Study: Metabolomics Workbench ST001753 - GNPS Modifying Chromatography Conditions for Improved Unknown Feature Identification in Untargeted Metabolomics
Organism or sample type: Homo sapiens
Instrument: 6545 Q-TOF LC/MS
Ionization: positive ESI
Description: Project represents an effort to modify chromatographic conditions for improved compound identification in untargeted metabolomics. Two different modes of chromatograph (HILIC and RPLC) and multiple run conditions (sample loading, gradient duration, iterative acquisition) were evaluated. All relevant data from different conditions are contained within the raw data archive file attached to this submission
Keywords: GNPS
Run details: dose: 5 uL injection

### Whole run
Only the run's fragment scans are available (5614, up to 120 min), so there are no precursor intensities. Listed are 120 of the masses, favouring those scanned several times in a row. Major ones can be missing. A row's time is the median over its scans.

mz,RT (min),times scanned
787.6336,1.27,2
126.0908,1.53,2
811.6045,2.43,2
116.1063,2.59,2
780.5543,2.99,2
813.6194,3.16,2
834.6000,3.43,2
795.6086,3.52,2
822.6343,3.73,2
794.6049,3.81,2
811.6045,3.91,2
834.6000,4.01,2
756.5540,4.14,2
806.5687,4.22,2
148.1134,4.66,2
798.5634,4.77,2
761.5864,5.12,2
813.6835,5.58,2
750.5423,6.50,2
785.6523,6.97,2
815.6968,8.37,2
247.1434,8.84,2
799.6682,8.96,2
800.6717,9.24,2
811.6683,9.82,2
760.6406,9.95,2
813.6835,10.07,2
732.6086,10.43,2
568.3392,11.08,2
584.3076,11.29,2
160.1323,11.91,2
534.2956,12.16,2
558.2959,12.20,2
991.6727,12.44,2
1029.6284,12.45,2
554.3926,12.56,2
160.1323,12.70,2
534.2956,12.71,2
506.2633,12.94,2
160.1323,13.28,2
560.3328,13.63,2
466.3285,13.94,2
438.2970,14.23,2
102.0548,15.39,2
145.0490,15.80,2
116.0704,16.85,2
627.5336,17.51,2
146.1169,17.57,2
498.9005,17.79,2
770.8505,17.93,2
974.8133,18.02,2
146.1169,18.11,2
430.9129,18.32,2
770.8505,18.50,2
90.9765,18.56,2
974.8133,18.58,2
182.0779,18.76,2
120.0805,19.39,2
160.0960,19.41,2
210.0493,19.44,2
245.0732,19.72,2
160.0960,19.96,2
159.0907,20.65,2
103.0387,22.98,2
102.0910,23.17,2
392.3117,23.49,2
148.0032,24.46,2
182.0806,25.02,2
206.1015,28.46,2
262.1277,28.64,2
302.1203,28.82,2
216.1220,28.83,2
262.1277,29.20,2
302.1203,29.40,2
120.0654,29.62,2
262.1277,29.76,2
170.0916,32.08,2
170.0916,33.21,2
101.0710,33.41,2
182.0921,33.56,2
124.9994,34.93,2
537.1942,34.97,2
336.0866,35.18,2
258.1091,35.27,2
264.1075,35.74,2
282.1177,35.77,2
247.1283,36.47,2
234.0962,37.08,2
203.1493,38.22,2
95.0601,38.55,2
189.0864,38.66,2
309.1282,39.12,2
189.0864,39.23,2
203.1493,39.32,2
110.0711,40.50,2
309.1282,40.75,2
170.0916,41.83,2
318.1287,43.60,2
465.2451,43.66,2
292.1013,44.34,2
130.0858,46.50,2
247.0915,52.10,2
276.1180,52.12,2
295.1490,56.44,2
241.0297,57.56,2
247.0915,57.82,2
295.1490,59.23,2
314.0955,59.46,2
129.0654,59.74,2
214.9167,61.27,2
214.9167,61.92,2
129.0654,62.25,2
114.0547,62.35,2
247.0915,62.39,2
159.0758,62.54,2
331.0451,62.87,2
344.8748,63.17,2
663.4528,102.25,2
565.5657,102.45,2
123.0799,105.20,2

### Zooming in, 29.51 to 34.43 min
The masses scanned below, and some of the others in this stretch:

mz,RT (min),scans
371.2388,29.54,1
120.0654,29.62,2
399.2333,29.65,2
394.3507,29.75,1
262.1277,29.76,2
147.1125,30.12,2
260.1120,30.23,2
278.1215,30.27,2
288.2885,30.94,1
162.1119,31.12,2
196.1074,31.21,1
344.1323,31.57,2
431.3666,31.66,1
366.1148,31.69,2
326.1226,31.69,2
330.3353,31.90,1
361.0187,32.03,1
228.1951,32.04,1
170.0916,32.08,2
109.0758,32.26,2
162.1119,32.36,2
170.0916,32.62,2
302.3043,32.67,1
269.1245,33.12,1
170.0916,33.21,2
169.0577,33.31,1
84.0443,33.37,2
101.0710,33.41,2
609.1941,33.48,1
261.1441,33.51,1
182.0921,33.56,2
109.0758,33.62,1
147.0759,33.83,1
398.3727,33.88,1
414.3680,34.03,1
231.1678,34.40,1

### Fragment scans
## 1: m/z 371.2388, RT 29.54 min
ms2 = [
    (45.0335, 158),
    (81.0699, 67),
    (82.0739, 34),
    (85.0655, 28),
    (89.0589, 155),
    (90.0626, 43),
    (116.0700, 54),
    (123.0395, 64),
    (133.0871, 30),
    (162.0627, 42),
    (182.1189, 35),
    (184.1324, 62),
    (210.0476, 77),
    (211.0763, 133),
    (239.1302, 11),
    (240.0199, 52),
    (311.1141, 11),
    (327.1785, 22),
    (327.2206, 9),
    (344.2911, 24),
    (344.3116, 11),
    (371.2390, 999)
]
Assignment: Fragments with one fitting formula: 116.0700 C5H10NO2+, 89.0589 C4H9O2+, 85.0655 C5H9O+, 81.0699 C6H9+, 45.0335 C2H5O+. Often a marker: 89.0589 (polyethylene glycol unit); isomers are possible. Formula: undetermined. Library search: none.

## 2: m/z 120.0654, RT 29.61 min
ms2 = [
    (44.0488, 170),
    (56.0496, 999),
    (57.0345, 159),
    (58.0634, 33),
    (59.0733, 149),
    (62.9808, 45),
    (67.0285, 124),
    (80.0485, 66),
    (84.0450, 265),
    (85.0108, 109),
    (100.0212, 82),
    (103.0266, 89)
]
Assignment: C4H10NO3+; most likely C4H9NO3 as [M+H]+. No structure assigned. (p = 0.94).
Candidates for C4H9NO3 [M+H]+, with the chance of each:
- 0.13 threonine, CC(O)C(N)C(=O)O
- 0.06 4-amino-4-hydroxybutanoic acid, NC(O)CCC(=O)O
- 0.05 .gamma.-Amino-.beta.-hydroxybutyric acid, NCC(O)CC(=O)O
- 0.04 Homoserine, NC(CCO)C(=O)O
- 0.72 other
Annotated peaks:
- 44.0488 C2H6N+
- 56.0496 C3H6N+
- 57.0345 C3H5O+
- 84.0450 C4H6NO+

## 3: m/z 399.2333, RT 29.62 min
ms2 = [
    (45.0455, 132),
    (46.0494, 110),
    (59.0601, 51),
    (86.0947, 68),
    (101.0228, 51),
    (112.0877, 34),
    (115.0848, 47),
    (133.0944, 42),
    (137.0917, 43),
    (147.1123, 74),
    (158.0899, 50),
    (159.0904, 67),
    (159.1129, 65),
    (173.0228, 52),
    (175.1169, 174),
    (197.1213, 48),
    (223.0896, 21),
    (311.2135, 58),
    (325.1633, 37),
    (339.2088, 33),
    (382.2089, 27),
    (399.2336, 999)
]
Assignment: Best ion formula, uncertain: C17H31N6O5+. This scan alone may not settle the call. (p = 0.89).
Annotated peaks:
- 59.0601 C2H7N2+
- 101.0228 C4H5O3+
- 112.0877 C5H10N3+
- 137.0917 C4H13N2O3+
- 147.1123 C6H15N2O2+
- 159.0904 C10H11N2+
- 159.1129 C7H15N2O2+
- 382.2089 C17H28N5O5+
- 399.2336 C17H31N6O5+ precursor

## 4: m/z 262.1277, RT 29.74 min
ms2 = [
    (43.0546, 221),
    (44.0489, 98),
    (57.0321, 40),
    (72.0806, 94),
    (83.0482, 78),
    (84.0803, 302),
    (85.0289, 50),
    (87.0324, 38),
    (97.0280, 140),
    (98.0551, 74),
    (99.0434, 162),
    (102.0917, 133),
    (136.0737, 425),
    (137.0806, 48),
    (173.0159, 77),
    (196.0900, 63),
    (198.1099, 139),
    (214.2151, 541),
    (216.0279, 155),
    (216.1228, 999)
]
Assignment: C11H20NO6+; most likely C11H19NO6 as [M+H]+. No structure assigned. (p = 0.82). Class: Carboxylic acids and derivatives.
Annotated peaks:
- 43.0546 C3H7+
- 44.0489 C2H6N+
- 72.0806 C4H10N+
- 83.0482 C5H7O+
- 84.0803 C5H10N+
- 85.0289 C4H5O2+
- 97.0280 C5H5O2+
- 99.0434 C5H7O2+
- 102.0917 C5H12NO+
- 137.0806 C5H13O4+
- 216.1228 C10H18NO4+

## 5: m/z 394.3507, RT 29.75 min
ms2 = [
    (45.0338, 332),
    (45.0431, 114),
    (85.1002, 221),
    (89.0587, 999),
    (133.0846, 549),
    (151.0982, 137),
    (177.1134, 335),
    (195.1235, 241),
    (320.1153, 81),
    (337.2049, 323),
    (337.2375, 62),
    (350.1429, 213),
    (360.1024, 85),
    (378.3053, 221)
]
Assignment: Best ion formula, uncertain: C21H48NO5+. The call may need more than this one scan. (p = 0.67).
Candidates for C21H44O5 [M+NH4]+, with the chance of each:
- 0.10 2-[2-[2-(2-tridecoxyethoxy)ethoxy]ethoxy]ethanol, CCCCCCCCCCCCCOCCOCCOCCOCCO
- 0.90 other
Annotated peaks:
- 45.0338 C2H5O+
- 85.1002 C6H13+
- 195.1235 C8H19O5+

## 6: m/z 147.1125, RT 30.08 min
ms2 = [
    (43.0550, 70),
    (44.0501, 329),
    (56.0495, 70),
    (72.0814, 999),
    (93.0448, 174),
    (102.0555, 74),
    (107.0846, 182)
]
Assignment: Ion formula C6H15N2O2+; adduct and structure open. (p = 1.00). Class: Carboxylic acids and derivatives.
Annotated peaks:
- 43.0550 C3H7+
- 44.0501 C2H6N+
- 56.0495 C3H6N+
- 72.0814 C4H10N+
- 102.0555 C4H8NO2+

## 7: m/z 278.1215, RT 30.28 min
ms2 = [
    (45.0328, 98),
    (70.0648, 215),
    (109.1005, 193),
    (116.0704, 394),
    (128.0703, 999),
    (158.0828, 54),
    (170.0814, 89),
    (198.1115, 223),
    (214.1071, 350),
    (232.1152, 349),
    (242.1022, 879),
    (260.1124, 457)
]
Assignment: C11H20NO7+; most likely C11H19NO7 as [M+H]+. No structure assigned. (p = 0.95). Class: Carboxylic acids and derivatives.
Candidates for C11H19NO7 [M+H]+, with the chance of each:
- 0.26 N-(1-Deoxy-1-fructosyl)proline, O=C(O)C1CCCN1CC1(O)OC(CO)C(O)C1O
- 0.16 O=C(O)C1CCCN1CC1(O)OCC(O)C(O)C1O
- 0.04 O=C(OCC1OC(O)C(O)C(O)C1O)C1CCCN1
- 0.04 O=CC(O)C(O)C(O)C(O)CN1CCCC1C(=O)O (in silico)
- 0.50 other
Annotated peaks:
- 45.0328 C2H5O+
- 70.0648 C4H8N+
- 109.1005 C8H13+
- 116.0704 C5H10NO2+
- 128.0703 C6H10NO2+
- 170.0814 C8H12NO3+
- 198.1115 C10H16NO3+
- 214.1071 C10H16NO4+
- 242.1022 C11H16NO5+
- 260.1124 C11H18NO6+

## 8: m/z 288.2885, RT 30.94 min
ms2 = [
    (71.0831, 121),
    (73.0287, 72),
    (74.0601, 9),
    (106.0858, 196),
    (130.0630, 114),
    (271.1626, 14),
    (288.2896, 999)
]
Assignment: Ion formula C17H38NO2+; adduct and structure open. (p = 0.97).
Annotated peaks:
- 73.0287 C3H5O2+
- 74.0601 C3H8NO+
- 106.0858 C4H12NO2+
- 288.2896 C17H38NO2+ precursor

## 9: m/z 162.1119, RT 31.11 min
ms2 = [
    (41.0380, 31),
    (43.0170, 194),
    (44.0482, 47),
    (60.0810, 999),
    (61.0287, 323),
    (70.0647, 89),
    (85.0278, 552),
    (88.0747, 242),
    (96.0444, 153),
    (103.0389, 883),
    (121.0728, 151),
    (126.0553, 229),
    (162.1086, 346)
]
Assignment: [M]+ of C7H16NO3, probably Carnitine, C[N+](C)(C)CC(O)CC(=O)O. (p = 0.88). Class: Organonitrogen compounds.
Candidates for C7H16NO3 [M]+, with the chance of each:
- 0.88 Carnitine, C[N+](C)(C)CC(O)CC(=O)O
- 0.12 other
Annotated peaks:
- 43.0170 C2H3O+
- 44.0482 C2H6N+
- 60.0810 C3H10N+ protonated trimethylamine
- 61.0287 C2H5O2+
- 70.0647 C4H8N+
- 85.0278 C4H5O2+ acylcarnitine marker
- 88.0747 C4H10NO+
- 96.0444 C5H6NO+
- 103.0389 C4H7O3+ from *CC(O)CC(=O)O

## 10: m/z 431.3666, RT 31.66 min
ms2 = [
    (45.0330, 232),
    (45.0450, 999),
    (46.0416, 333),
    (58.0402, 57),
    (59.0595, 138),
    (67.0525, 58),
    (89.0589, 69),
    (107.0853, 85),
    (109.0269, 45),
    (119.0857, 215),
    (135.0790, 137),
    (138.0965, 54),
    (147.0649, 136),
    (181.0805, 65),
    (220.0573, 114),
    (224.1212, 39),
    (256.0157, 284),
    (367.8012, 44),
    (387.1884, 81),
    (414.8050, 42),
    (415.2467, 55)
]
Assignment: Fragments with one fitting formula: 119.0857 C9H11+, 107.0853 C8H11+, 89.0589 C4H9O2+, 59.0595 C2H7N2+, 45.0330 C2H5O+. Formula: undetermined. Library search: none.

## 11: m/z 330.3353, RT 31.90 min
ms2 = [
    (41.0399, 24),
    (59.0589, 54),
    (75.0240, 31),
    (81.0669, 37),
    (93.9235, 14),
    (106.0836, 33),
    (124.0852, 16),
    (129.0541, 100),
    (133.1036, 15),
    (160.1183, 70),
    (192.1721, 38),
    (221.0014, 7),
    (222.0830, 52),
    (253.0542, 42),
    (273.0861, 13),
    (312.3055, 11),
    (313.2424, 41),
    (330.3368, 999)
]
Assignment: Best ion formula, uncertain: C20H44NO2+. This scan alone may not settle the call.

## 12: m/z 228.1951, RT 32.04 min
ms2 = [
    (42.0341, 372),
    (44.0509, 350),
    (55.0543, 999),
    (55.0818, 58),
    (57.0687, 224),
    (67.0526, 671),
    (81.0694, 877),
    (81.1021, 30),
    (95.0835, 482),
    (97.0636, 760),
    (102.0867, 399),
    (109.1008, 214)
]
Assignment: C13H26NO2+; most likely C13H25NO2 as [M+H]+. No structure assigned. (p = 0.79).
Candidates for C13H25NO2 [M+H]+, with the chance of each:
- 0.20 13-aminotridec-8-enoic acid, NCCCCC=CCCCCCCC(=O)O
- 0.80 other
Annotated peaks:
- 42.0341 C2H4N+
- 55.0543 C4H7+
- 57.0687 C4H9+
- 81.0694 C6H9+
- 97.0636 C6H9O+
- 109.1008 C8H13+

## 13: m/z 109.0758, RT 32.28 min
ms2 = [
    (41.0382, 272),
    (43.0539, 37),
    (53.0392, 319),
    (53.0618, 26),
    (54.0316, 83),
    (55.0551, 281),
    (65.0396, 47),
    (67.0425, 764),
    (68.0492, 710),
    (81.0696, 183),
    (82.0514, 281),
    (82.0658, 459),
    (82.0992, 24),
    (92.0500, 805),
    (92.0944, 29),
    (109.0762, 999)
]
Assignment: Ion formula C6H9N2+; adduct and structure open. (p = 1.00).
Annotated peaks:
- 41.0382 C3H5+
- 43.0539 C3H7+
- 53.0392 C4H5+
- 55.0551 C4H7+
- 65.0396 C5H5+
- 68.0492 C4H6N+
- 82.0658 C5H8N+
- 92.0500 C6H6N+
- 109.0762 C6H9N2+ precursor

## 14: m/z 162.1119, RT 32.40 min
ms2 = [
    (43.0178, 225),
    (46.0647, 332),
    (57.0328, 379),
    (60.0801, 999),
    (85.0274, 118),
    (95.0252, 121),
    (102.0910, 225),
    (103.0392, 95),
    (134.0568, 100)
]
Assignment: Level 3: C7H16NO3 | [M]+ | Carnitine or isomer | C[N+](C)(C)CC(O)CC(=O)O. Class: Organic nitrogen compounds > Organonitrogen compounds.
Annotated peaks:
- 43.0178 C2H3O+
- 57.0328 C3H5O+
- 60.0801 C3H10N+
- 85.0274 C4H5O2+
- 102.0910 C5H12NO+
- 103.0392 C4H7O3+

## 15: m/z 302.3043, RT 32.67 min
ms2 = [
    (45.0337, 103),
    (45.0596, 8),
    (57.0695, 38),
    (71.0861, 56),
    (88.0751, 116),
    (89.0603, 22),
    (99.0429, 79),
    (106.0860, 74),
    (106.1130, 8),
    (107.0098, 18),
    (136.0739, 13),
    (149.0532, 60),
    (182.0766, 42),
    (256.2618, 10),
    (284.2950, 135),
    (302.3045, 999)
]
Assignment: Ion formula C18H40NO2+; adduct and structure open. (p = 0.99).
Annotated peaks:
- 45.0337 C2H5O+
- 57.0695 C4H9+
- 71.0861 C5H11+
- 88.0751 C4H10NO+
- 106.0860 C4H12NO2+
- 256.2618 C16H34NO+
- 284.2950 C18H38NO+
- 302.3045 C18H40NO2+ precursor

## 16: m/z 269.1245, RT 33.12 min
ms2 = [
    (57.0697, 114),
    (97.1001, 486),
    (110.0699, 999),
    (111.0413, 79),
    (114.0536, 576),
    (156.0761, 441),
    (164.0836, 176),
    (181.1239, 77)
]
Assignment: C11H17N4O4+; most likely C11H16N4O4 as [M+H]+. No structure assigned. This scan alone may not settle the call. (p = 0.84).
Candidates for C11H16N4O4 [M+H]+, with the chance of each:
- 0.30 N-Acetyl-L-carnosine, CC(=O)NCCC(=O)NC(Cc1cnc[nH]1)C(=O)O
- 0.10 Hydroxyprolyl-Histidine, O=C(O)C(Cc1cnc[nH]1)NC(=O)C1CC(O)CN1
- 0.03 CCC(=O)NCC(=O)NC(Cc1cnc[nH]1)C(=O)O
- 0.57 other
Annotated peaks:
- 57.0697 C4H9+
- 97.1001 C7H13+
- 110.0699 C5H8N3+
- 156.0761 C6H10N3O2+

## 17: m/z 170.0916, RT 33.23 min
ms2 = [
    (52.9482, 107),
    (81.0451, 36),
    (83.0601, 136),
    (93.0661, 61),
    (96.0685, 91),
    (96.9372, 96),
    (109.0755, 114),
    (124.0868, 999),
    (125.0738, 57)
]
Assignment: C7H12N3O2+; most likely C7H11N3O2 as [M+H]+. No structure assigned. (p = 0.98). Class: Carboxylic acids and derivatives.
Candidates for C7H11N3O2 [M+H]+, with the chance of each:
- 0.26 1-Methyl-L-histidine, Cn1cnc(CC(N)C(=O)O)c1
- 0.03 2-amino-3-(2-methyl-1H-imidazol-5-yl)propanoic acid, Cc1ncc(CC(N)C(=O)O)[nH]1
- 0.71 other
Annotated peaks:
- 83.0601 C4H7N2+
- 93.0661 C2H9N2O2+
- 109.0755 C6H9N2+
- 124.0868 C6H10N3+

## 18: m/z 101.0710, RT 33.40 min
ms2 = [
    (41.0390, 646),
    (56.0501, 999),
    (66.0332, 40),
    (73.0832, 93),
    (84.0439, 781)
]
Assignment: Ion formula C4H9N2O+; adduct and structure open. (p = 1.00).
Annotated peaks:
- 41.0390 C3H5+
- 56.0501 C3H6N+
- 66.0332 C4H4N+
- 84.0439 C4H6NO+

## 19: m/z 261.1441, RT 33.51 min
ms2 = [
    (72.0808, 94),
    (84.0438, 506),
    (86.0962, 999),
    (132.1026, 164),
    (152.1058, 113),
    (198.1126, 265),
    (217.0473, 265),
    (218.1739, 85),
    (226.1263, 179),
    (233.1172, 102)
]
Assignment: C11H21N2O5+; most likely C11H20N2O5 as [M+H]+. No structure assigned. (p = 0.94). Class: Carboxylic acids and derivatives.
Candidates for C11H20N2O5 [M+H]+, with the chance of each:
- 0.19 gamma-Glutamylleucine, CC(C)CC(NC(=O)CCC(N)C(=O)O)C(=O)O
- 0.11 gamma-Glu-Ile, CCC(C)C(NC(=O)CCC(N)C(=O)O)C(=O)O
- 0.09 Glu-Leu, CC(C)CC(NC(=O)C(N)CCC(=O)O)C(=O)O
- 0.61 other
Annotated peaks:
- 72.0808 C4H10N+
- 84.0438 C4H6NO+
- 86.0962 C5H12N+
- 132.1026 C6H14NO2+
- 152.1058 C9H14NO+
- 198.1126 C10H16NO3+

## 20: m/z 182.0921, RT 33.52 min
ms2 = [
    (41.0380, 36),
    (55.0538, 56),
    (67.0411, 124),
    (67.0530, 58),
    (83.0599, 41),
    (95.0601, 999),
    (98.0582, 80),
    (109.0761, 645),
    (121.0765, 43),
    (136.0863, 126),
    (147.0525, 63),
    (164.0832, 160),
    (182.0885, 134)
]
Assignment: C8H12N3O2+; most likely C8H11N3O2 as [M+H]+. No structure assigned. (p = 0.93). Class: Carboxylic acids and derivatives.
Candidates for C8H11N3O2 [M+H]+, with the chance of each:
- 0.36 CC1NC(C(=O)O)Cc2[nH]cnc21
- 0.10 CC1(C(=O)O)Cc2nc[nH]c2CN1
- 0.04 CC1(C(=O)O)NCCc2[nH]cnc21
- 0.03 Cn1cnc2c1CC(C(=O)O)NC2
- 0.47 other
Annotated peaks:
- 55.0538 C4H7+
- 67.0530 C5H7+
- 83.0599 C4H7N2+
- 95.0601 C5H7N2+
- 109.0761 C6H9N2+
- 121.0765 C7H9N2+
- 136.0863 C7H10N3+

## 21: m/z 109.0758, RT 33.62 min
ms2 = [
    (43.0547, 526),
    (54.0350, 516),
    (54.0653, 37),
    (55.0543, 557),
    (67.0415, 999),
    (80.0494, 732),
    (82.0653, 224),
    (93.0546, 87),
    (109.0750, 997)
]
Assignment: C6H9N2+; most likely C6H8N2 as [M+H]+. No structure assigned. (p = 1.00). Class: Pyridines and derivatives.
Annotated peaks:
- 43.0547 C3H7+
- 55.0543 C4H7+
- 80.0494 C5H6N+
- 82.0653 C5H8N+
- 109.0750 C6H9N2+ precursor

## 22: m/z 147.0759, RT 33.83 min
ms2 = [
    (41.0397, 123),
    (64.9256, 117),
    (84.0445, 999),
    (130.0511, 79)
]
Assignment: C5H11N2O3+; most likely C5H10N2O3 as [M+H]+. No structure assigned. (p = 0.78).
Candidates for C5H10N2O3 [M+H]+, with the chance of each:
- 0.36 Glutamine, NC(=O)CCC(N)C(=O)O
- 0.64 other
Annotated peaks:
- 41.0397 C3H5+
- 84.0445 C4H6NO+

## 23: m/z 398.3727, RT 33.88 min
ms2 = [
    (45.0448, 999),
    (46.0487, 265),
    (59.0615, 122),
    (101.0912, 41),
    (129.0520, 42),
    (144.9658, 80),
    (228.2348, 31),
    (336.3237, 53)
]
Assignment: Fragments with one fitting formula: 59.0615 C2H7N2+. Candidate ion formulas, none certain: C23H48N3O2+, score 0.38. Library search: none.

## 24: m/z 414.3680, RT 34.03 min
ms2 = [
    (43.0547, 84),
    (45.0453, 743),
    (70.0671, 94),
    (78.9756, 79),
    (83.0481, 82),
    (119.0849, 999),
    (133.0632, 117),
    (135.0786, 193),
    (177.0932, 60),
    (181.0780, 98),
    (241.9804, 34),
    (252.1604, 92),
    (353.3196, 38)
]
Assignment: Fragments with one fitting formula: 119.0849 C9H11+, 43.0547 C3H7+. Candidate ion formulas, none certain: C23H48N3O3+, score 0.43. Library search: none.

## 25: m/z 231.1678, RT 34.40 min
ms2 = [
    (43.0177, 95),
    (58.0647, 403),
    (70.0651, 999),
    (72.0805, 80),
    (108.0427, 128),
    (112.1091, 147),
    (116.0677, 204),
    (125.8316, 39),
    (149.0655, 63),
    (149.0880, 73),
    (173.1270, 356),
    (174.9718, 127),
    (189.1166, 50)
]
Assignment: Formula: undetermined. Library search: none.

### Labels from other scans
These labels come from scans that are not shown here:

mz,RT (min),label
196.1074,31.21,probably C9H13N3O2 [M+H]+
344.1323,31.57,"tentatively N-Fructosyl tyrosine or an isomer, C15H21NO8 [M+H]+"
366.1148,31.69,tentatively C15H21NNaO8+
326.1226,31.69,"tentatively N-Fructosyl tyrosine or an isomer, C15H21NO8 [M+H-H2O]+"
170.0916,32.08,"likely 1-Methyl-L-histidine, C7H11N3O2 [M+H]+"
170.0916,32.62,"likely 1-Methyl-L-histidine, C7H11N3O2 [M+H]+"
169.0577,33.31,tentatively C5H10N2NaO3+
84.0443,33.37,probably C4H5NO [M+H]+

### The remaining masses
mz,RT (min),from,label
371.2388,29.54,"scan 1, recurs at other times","unlabelled (perhaps background, or a peak's tail)"
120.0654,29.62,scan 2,probably C4H9NO3 [M+H]+
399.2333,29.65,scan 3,tentatively C17H31N6O5+
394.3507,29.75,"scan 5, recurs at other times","tentatively C21H48NO5+ (perhaps background, or a peak's tail)"
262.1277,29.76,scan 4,probably C11H19NO6 [M+H]+
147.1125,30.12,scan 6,C6H15N2O2+
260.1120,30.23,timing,probably [M+H-H2O]+ of the molecule that gives 278.1215 (C11H19NO7)
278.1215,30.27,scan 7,probably C11H19NO7 [M+H]+
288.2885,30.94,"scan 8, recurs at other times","C17H38NO2+ (perhaps background, or a peak's tail)"
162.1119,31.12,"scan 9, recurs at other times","likely Carnitine, C7H16NO3 [M]+ (perhaps background, or a peak's tail)"
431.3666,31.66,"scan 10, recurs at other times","unlabelled (perhaps background, or a peak's tail)"
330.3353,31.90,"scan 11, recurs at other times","tentatively C20H44NO2+ (perhaps background, or a peak's tail)"
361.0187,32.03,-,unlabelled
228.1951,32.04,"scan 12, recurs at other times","probably C13H25NO2 [M+H]+ (perhaps background, or a peak's tail)"
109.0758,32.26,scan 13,C6H9N2+
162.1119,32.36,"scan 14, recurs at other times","tentatively Carnitine or an isomer, C7H16NO3 [M]+ (perhaps background, or a peak's tail)"
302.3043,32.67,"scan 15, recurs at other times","C18H40NO2+ (perhaps background, or a peak's tail)"
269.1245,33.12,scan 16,probably C11H16N4O4 [M+H]+
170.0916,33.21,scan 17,probably C7H11N3O2 [M+H]+
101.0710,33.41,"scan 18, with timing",probably [M+NH4]+ of the molecule that gives 84.0443 (C4H5NO)
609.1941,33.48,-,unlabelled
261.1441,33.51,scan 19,probably C11H20N2O5 [M+H]+
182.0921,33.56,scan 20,probably C8H11N3O2 [M+H]+
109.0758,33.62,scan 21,probably C6H8N2 [M+H]+
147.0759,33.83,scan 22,probably C5H10N2O3 [M+H]+
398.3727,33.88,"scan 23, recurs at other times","unlabelled (perhaps background, or a peak's tail)"
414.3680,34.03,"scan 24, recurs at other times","unlabelled (perhaps background, or a peak's tail)"
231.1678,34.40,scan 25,unlabelled

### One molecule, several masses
- At 30.27 min, 2 masses probably come from one molecule, C11H19NO7: 278.1215 [M+H]+ and 260.1120 [M+H-H2O]+.
- At 33.37 min, 2 masses probably come from one molecule, C4H5NO: 84.0443 [M+H]+ and 101.0710 [M+NH4]+.